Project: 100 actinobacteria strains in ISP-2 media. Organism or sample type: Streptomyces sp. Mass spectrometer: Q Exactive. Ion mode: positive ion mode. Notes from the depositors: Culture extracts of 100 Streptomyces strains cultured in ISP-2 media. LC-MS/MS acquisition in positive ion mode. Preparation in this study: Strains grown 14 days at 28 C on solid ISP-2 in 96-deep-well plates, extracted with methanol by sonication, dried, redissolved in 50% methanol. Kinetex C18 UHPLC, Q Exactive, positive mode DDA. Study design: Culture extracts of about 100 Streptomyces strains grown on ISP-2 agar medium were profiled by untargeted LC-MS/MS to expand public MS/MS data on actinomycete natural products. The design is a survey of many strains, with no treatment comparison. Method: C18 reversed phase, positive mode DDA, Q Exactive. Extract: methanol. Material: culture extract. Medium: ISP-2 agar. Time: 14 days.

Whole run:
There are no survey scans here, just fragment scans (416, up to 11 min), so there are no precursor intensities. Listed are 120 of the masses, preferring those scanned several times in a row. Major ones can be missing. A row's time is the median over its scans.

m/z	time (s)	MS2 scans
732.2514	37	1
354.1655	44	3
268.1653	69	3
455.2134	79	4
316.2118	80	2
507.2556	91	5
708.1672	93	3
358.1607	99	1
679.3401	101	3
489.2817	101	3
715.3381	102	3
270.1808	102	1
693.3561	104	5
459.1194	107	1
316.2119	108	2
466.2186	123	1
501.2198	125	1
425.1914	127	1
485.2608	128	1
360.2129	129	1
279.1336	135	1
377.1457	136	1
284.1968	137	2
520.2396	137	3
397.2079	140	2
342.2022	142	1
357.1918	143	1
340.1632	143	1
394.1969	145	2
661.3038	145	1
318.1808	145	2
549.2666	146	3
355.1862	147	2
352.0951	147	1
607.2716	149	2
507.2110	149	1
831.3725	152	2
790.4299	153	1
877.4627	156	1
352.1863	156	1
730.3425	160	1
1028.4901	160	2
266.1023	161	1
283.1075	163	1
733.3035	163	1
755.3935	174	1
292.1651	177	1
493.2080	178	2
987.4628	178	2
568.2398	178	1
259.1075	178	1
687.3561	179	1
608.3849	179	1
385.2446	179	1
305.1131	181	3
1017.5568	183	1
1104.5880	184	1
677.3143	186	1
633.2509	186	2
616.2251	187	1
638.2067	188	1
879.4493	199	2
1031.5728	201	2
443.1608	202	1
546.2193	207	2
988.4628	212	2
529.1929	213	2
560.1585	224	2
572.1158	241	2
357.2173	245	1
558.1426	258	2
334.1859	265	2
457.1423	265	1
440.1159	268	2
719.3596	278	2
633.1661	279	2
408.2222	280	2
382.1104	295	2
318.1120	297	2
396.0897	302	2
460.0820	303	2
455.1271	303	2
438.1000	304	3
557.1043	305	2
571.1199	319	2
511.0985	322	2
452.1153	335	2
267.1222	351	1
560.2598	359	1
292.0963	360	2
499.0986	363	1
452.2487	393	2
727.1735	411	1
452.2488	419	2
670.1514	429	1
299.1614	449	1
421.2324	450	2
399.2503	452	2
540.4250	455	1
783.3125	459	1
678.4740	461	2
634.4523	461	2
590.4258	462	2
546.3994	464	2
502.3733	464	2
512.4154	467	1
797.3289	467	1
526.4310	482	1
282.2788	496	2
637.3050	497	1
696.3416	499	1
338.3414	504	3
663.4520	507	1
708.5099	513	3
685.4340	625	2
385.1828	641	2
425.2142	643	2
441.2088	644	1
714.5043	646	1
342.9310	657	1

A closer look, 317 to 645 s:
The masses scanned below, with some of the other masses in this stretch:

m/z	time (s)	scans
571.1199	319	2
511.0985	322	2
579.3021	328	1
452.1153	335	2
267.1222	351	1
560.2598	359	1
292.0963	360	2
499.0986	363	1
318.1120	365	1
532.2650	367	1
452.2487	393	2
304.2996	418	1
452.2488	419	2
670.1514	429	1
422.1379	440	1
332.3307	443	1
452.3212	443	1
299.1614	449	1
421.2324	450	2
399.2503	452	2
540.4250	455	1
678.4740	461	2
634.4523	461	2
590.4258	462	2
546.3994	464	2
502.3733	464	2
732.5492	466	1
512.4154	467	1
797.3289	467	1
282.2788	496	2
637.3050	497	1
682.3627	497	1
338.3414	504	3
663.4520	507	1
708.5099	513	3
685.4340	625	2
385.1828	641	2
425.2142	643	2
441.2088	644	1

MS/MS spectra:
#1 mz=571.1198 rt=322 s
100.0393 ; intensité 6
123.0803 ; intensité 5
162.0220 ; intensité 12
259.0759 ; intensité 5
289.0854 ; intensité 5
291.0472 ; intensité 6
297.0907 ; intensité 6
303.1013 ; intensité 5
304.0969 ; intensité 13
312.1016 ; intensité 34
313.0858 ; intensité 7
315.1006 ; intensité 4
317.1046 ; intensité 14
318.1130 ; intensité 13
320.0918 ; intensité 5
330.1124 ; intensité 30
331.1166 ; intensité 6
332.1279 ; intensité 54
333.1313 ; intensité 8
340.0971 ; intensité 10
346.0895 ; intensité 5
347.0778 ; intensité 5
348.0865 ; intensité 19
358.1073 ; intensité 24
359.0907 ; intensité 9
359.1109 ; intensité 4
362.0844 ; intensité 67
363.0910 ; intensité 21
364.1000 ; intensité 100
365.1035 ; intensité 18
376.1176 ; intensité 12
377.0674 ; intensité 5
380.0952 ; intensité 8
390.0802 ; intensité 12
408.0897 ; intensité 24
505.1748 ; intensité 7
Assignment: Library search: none. Tentative formulas, best first: C26H23N2O13+ 0.13. By mass alone: 100.0393 C4H6NO2+.

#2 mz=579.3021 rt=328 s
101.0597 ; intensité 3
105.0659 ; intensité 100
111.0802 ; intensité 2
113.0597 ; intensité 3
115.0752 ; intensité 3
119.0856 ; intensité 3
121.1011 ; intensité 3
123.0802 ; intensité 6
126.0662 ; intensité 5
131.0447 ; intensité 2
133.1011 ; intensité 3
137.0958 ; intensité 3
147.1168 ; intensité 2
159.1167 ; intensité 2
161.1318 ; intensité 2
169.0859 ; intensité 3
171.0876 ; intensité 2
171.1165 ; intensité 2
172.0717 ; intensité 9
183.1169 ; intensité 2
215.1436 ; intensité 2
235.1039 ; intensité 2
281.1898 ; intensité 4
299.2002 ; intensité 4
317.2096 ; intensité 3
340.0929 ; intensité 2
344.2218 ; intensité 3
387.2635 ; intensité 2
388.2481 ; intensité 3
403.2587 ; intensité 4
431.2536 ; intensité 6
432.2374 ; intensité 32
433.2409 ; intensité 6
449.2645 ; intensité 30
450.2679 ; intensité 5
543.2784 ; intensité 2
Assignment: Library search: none. No formula scored well. By mass alone: 126.0662 C5H8N3O+, 105.0659 C3H9N2O2+.

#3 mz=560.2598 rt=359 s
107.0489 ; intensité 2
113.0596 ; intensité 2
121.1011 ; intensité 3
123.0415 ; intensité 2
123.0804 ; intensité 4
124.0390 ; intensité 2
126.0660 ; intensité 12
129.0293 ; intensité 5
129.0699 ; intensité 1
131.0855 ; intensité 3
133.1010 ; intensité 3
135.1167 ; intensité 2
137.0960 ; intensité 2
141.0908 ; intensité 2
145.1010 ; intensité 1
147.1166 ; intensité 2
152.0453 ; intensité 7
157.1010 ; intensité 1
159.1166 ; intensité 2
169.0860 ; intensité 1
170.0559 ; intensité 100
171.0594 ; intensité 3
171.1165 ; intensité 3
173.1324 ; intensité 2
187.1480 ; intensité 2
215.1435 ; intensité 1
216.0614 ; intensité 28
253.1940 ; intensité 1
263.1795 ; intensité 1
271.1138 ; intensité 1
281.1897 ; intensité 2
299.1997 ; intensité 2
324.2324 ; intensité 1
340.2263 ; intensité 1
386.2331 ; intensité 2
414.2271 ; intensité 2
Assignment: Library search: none. Tentative formulas, best first: C28H38N3O9+ 0.10. By mass alone: 170.0559 C6H8N3O3+, 152.0453 C6H6N3O2+, 126.0660 C5H8N3O+.

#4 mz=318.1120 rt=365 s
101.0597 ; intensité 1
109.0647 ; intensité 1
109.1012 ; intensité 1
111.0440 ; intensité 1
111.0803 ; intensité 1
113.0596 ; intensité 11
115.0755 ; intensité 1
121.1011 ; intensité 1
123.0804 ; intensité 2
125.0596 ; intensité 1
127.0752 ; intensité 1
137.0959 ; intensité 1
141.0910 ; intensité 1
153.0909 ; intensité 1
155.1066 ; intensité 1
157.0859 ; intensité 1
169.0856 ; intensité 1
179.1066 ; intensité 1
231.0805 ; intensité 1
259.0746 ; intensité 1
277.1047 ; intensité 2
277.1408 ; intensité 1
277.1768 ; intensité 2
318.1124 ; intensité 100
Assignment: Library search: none. Tentative formulas, best first: C20H16NO3+ 0.47; C12H20N3O5S+ 0.10. By mass alone: 115.0755 C6H11O2+, 109.1012 C8H13+.

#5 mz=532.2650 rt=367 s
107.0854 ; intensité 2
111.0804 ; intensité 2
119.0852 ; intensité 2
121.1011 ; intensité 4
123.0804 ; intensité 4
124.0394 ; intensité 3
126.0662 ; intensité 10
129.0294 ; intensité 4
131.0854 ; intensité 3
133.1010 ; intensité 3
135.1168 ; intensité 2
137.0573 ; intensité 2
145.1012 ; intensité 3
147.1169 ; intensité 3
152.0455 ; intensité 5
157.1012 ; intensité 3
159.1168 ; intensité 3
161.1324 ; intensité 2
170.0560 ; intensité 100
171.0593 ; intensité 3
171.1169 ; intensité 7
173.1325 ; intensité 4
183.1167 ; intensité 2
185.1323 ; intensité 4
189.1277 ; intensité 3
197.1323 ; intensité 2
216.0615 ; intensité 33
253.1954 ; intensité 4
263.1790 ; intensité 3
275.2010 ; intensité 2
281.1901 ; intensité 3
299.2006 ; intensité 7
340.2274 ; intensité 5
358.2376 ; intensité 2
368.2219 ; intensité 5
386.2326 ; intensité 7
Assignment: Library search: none. Tentative formulas, best first: C27H38N3O8+ 0.12. By mass alone: 171.1169 C13H15+, 126.0662 C5H8N3O+.

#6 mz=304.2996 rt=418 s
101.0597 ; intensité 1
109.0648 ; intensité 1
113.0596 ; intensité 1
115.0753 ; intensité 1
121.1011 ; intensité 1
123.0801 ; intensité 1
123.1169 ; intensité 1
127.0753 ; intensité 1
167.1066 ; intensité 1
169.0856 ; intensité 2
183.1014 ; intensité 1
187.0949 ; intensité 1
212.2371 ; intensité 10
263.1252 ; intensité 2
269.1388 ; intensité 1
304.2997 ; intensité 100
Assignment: Composition C21H38N+; not identified further. (p = 0.95).
Assigned peaks: 304.2997 C21H38N+ precursor; 212.2371 C14H30N+ (C7H8 lost); 123.1169 C9H15+ (C12H23N lost); 121.1011 C9H13+ (C12H25N lost)

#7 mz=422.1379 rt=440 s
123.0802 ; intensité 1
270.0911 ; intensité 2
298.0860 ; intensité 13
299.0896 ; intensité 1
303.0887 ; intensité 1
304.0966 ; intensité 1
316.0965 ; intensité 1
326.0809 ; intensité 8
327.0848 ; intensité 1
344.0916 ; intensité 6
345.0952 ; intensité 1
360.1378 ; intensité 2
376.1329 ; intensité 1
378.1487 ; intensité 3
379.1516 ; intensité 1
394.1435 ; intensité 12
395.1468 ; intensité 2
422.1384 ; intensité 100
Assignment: C19H24N3O6S+ fits the precursor's mass; [M+H]+ of C19H23N3O6S. Structure not assigned.
Assigned peaks: 422.1384 C19H24N3O6S+ precursor; 394.1435 C18H24N3O5S+ (CO lost); 378.1487 C18H24N3O4S+ (CO2 lost); 376.1329 C18H22N3O4S+ (CH2O2 lost); 360.1378 C18H22N3O3S+ (CH2O3 lost); 344.0916 C13H18N3O6S+ (C6H6 lost); 326.0809 C13H16N3O5S+ (C6H8O lost); 316.0965 C12H18N3O5S+ (C7H6O lost); 304.0966 C11H18N3O5S+ (C8H6O lost); 303.0887 C13H19O6S+ (C6H5N3 lost); 298.0860 C12H16N3O4S+ (C7H8O2 lost); 270.0911 C11H16N3O3S+ (C8H8O3 lost)

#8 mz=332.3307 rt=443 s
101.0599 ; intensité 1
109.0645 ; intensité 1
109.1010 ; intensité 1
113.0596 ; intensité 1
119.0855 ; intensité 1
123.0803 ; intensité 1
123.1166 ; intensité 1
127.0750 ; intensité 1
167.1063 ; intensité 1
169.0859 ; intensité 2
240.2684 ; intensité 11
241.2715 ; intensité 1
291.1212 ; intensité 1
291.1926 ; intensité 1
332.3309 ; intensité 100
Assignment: [M]+ of C23H42N; a weak lead is Benzyl-dimethyl-tetradecylammonium, CCCCCCCCCCCCCC[N+](C)(C)Cc1ccccc1 or something close to it. (p = 0.56). Class: Benzene and substituted derivatives.
Assigned peaks: 332.3309 C23H42N+ precursor; 240.2684 C16H34N+ (C7H8 lost); 123.1166 C9H15+; 119.0855 C9H11+; 109.1010 C8H13+

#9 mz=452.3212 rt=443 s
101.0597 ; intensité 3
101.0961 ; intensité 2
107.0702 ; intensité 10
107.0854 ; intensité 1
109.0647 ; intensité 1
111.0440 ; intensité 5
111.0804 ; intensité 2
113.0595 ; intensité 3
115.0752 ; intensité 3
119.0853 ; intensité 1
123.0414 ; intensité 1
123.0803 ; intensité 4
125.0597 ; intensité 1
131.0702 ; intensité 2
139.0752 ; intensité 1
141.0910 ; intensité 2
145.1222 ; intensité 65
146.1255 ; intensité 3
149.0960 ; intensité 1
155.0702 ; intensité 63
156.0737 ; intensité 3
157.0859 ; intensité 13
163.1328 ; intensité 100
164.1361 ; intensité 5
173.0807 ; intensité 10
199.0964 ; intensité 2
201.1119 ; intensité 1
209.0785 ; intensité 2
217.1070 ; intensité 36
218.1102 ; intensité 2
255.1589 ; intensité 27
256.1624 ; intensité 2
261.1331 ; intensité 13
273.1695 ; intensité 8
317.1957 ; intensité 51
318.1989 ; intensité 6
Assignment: Likely Bis[2-(2-butoxyethoxy)ethyl] hexandioate, CCCCOCCOCCOC(=O)CCCCC(=O)OCCOCCOCCCC (C22H42O8, [M+NH4]+). (p = 0.72).
Assigned peaks: 217.1070 C10H17O5+; 173.0807 C8H13O4+; 163.1328 C8H19O3+; 157.0859 C8H13O3+; 155.0702 C8H11O3+; 145.1222 C8H17O2+; 123.0803 C8H11O+; 111.0440 C6H7O2+; 107.0702 C4H11O3+
Structure candidates for C22H42O8 [M+NH4]+, most likely first: Bis[2-(2-butoxyethoxy)ethyl] hexandioate, CCCCOCCOCCOC(=O)CCCCC(=O)OCCOCCOCCCC, p=0.72; bis[2-[2-(2-methylpropoxy)ethoxy]ethyl] hexanedioate, CC(C)COCCOCCOC(=O)CCCCC(=O)OCCOCCOCC(C)C, p=0.07; bis[2-(2-butoxyethoxy)ethyl] 3-methylpentanedioate, CCCCOCCOCCOC(=O)CC(C)CC(=O)OCCOCCOCCCC, p=0.03; not listed, p=0.18

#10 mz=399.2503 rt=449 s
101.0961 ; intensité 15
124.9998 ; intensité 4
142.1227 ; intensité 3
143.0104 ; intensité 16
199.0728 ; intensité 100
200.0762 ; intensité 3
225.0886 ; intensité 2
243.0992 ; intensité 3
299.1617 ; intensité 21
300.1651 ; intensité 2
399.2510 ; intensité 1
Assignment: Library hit: Tri(butoxyethyl)phosphate; C18H39O7P; [M+H]+; C(C)CCOCCOP(=O)(OCCOCCCC)OCCOCCCC.
Assigned peaks: 399.2510 C18H40O7P+ precursor; 299.1617 C12H28O6P+ (C6H12O lost); 243.0992 C8H20O6P+ (C10H20O lost); 225.0886 C8H18O5P+ (C10H22O2 lost); 199.0728 C6H16O5P+; 143.0104 C2H8O5P+; 124.9998 C2H6O4P+

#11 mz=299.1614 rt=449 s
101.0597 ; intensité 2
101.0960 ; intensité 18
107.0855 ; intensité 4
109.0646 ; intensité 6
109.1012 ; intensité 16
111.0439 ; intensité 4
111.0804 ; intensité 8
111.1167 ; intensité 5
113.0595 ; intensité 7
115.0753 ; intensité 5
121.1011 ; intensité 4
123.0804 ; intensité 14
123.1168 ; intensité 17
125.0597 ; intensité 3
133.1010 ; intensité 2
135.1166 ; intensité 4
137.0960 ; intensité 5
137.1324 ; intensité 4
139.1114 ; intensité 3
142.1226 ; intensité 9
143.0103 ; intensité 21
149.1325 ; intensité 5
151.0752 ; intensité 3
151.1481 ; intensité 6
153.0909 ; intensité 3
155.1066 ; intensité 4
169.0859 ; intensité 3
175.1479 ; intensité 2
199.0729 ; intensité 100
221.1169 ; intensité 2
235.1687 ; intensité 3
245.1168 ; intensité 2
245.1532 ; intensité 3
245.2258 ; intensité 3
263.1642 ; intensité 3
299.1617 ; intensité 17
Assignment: Best ion formula, uncertain: C17H24NaO3+. (p = 0.78).
Assigned peaks: 299.1617 C17H24NaO3+ precursor; 199.0729 C11H12NaO2+ (C6H12O lost); 151.1481 C11H19+ (C6H5NaO3 lost); 149.1325 C11H17+ (C6H7NaO3 lost); 143.0103 C7H4NaO2+ (C10H20O lost); 137.0960 C9H13O+ (C8H11NaO2 lost); 135.1166 C10H15+ (C7H9NaO3 lost); 123.1168 C9H15+ (C8H9NaO3 lost); 123.0804 C8H11O+ (C9H13NaO2 lost); 115.0753 C6H11O2+ (C11H13NaO lost); 113.0595 C6H9O2+ (C11H15NaO lost); 111.1167 C8H15+ (C9H9NaO3 lost); 111.0804 C7H11O+ (C10H13NaO2 lost); 111.0439 C6H7O2+ (C11H17NaO lost); 109.1012 C8H13+ (C9H11NaO3 lost); 109.0646 C7H9O+ (C10H15NaO2 lost); 107.0855 C8H11+ (C9H13NaO3 lost); 101.0960 C6H13O+ (C11H11NaO2 lost)

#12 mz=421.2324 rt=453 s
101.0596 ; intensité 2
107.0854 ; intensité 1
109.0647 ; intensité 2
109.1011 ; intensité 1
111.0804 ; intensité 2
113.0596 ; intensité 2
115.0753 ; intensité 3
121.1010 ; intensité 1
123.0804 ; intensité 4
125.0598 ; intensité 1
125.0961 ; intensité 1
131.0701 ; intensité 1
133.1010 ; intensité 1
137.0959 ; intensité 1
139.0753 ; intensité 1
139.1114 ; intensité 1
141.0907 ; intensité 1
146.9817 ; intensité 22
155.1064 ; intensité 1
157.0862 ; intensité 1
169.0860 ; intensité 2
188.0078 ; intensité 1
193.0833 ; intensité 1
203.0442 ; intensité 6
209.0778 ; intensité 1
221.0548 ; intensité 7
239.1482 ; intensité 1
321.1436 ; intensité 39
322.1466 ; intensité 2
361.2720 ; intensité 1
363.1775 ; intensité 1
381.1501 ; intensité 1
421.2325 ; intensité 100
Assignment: Appears at about the same time as scan 10, and the two masses fit one molecule, C18H39O7P, as [M+H]+ there and [M+Na]+ here. So this ion is probably C18H39NaO7P+.
Assigned peaks: 421.2325 C18H39NaO7P+ precursor; 321.1436 C12H27NaO6P+ (C6H12O lost); 221.0548 C6H15NaO5P+; 203.0442 C6H13NaO4P+; 169.0860 C9H13O3+; 146.9817 C2H5NaO4P+; 123.0804 C8H11O+; 115.0753 C6H11O2+; 113.0596 C6H9O2+; 111.0804 C7H11O+; 109.0647 C7H9O+; 101.0596 C5H9O2+
Structure candidates for C18H39O7P [M+Na]+, most likely first: Tri(butoxyethyl)phosphate, CCCCOCCOP(=O)(OCCOCCCC)OCCOCCCC, p=0.17; not listed, p=0.83

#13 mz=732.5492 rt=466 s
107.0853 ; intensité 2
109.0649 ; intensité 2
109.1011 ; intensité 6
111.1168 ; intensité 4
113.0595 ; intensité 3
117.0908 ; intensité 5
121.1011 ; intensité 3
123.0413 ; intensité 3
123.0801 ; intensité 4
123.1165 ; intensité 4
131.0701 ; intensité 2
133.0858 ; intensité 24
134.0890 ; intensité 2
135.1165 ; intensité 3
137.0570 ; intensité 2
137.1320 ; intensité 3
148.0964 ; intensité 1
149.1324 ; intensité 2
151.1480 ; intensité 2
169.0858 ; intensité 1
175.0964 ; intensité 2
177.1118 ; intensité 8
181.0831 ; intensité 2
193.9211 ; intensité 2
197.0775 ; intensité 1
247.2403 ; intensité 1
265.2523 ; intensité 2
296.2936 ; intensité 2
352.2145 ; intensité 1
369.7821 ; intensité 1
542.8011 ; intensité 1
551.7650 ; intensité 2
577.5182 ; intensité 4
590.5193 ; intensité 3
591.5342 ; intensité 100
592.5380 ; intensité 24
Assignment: Composition C40H79NO8P+; not identified further. (p = 1.00). Class: Glycerophospholipids.
Assigned peaks: 591.5342 C38H71O4+ (C2H8NO4P lost); 577.5182 C37H69O4+ (C3H10NO4P lost); 123.1165 C9H15+; 117.0908 C6H13O2+; 111.1168 C8H15+; 109.1011 C8H13+

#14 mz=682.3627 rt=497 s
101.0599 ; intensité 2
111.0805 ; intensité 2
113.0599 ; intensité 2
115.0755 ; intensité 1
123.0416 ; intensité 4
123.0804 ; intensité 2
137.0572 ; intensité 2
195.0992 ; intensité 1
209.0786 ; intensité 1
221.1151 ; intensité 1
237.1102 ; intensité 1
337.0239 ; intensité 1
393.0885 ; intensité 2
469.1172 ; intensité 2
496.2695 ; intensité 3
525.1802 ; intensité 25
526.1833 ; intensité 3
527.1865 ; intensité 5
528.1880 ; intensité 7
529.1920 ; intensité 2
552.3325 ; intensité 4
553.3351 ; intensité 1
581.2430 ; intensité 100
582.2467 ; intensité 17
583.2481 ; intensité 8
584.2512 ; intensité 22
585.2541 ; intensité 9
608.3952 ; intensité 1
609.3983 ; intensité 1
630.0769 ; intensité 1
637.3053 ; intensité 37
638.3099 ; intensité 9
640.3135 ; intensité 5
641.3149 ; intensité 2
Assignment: Formula only (level 4): C37H44FN9O3, [M+H]+.
Assigned peaks: 640.3135 C34H39FN9O3+ (C3H6 lost); 637.3053 C35H38FN8O3+ (C2H7N lost); 584.2512 C30H31FN9O3+ (C7H14 lost); 581.2430 C31H30FN8O3+ (C6H15N lost); 528.1880 C26H23FN9O3+ (C11H22 lost); 525.1802 C27H22FN8O3+ (C10H23N lost)

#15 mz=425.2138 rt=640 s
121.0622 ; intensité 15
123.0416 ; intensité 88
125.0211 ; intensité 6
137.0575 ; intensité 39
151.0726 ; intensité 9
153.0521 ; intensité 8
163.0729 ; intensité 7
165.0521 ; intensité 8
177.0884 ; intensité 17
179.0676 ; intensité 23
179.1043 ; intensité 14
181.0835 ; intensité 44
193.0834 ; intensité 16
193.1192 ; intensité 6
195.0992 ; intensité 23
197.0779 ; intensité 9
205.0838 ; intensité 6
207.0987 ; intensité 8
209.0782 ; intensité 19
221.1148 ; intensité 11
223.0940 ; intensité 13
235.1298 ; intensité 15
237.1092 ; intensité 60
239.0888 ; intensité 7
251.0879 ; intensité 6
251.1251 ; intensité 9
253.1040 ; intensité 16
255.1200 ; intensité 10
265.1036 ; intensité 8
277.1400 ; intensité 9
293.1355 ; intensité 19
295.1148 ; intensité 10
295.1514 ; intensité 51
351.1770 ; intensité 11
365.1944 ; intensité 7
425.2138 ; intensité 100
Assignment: Likely formula C20H34O8 ([M+Na]+, ion C20H34NaO8+). (p = 0.91).
Assigned peaks: 425.2138 C20H34NaO8+ precursor; 365.1944 C18H30NaO6+ (C2H4O2 lost); 351.1770 C17H28NaO6+ (C3H6O2 lost); 295.1514 C14H24NaO5+ (C6H10O3 lost); 295.1148 C13H20NaO6+ (C7H14O2 lost); 293.1355 C14H22NaO5+ (C6H12O3 lost); 277.1400 C14H22NaO4+ (C6H12O4 lost); 265.1036 C12H18NaO5+ (C8H16O3 lost); 255.1200 C11H20NaO5+ (C9H14O3 lost); 253.1040 C11H18NaO5+ (C9H16O3 lost); 251.1251 C12H20NaO4+ (C8H14O4 lost); 251.0879 C11H16NaO5+ (C9H18O3 lost); 239.0888 C10H16NaO5+ (C10H18O3 lost); 237.1092 C11H18NaO4+ (C9H16O4 lost); 235.1298 C12H20NaO3+ (C8H14O5 lost); 223.0940 C10H16NaO4+; 221.1148 C11H18NaO3+; 209.0782 C9H14NaO4+; 207.0987 C10H16NaO3+; 205.0838 C10H14NaO3+; 197.0779 C8H14NaO4+; 195.0992 C9H16NaO3+; 193.1192 C10H18NaO2+; 193.0834 C9H14NaO3+; 181.0835 C8H14NaO3+; 179.1043 C9H16NaO2+; 179.0676 C8H12NaO3+; 177.0884 C9H14NaO2+; 165.0521 C7H10NaO3+; 163.0729 C8H12NaO2+; 153.0521 C6H10NaO3+; 151.0726 C7H12NaO2+; 137.0575 C6H10NaO2+; 125.0211 C4H6NaO3+; 123.0416 C5H8NaO2+; 121.0622 C6H10NaO+

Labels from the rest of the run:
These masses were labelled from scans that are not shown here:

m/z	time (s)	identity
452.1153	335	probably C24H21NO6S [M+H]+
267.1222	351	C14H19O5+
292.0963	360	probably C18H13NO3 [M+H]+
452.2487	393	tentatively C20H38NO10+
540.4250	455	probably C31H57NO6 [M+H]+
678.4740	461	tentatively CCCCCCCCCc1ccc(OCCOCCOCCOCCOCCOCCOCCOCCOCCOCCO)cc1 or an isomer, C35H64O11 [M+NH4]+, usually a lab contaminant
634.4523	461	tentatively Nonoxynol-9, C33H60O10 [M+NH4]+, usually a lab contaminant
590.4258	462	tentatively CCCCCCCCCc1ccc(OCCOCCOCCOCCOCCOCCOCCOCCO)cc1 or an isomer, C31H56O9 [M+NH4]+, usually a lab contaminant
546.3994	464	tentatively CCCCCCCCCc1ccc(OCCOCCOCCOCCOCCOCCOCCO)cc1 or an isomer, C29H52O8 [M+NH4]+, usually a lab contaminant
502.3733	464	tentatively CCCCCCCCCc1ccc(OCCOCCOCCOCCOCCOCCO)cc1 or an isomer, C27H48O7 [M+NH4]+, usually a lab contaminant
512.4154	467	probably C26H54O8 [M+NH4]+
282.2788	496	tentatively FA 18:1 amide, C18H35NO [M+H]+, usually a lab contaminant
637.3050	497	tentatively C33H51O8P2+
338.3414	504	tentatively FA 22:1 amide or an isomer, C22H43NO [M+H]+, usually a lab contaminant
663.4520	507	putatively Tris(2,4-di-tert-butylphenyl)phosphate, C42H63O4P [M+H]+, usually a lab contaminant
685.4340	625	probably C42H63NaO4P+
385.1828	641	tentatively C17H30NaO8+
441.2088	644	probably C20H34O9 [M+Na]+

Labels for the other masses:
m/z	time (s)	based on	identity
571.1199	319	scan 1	unknown
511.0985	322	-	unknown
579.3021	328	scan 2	unknown
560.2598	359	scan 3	unknown
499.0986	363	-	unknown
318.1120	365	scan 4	unknown
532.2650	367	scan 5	unknown
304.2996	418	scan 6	C21H38N+
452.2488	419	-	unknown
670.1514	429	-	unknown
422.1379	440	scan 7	probably C19H23N3O6S [M+H]+
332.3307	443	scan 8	tentatively Benzyl-dimethyl-tetradecylammonium or an isomer, C23H42N [M]+, usually a lab contaminant
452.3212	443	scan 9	likely Bis[2-(2-butoxyethoxy)ethyl] hexandioate, C22H42O8 [M+NH4]+, usually a lab contaminant
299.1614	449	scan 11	tentatively C17H24NaO3+
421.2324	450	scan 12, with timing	probably [M+Na]+ of the molecule that gives 399.2503 (putatively Tri(butoxyethyl)phosphate), usually a lab contaminant
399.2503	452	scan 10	putatively Tri(butoxyethyl)phosphate, C18H39O7P [M+H]+, usually a lab contaminant
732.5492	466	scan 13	C40H79NO8P+
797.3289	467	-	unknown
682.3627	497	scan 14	probably C37H44FN9O3 [M+H]+
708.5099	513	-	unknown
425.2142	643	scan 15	probably C20H34O8 [M+Na]+

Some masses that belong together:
- At 452 s, 2 masses probably come from one molecule, putatively Tri(butoxyethyl)phosphate (C18H39O7P), usually a lab contaminant: 399.2503 [M+H]+ and 421.2324 [M+Na]+.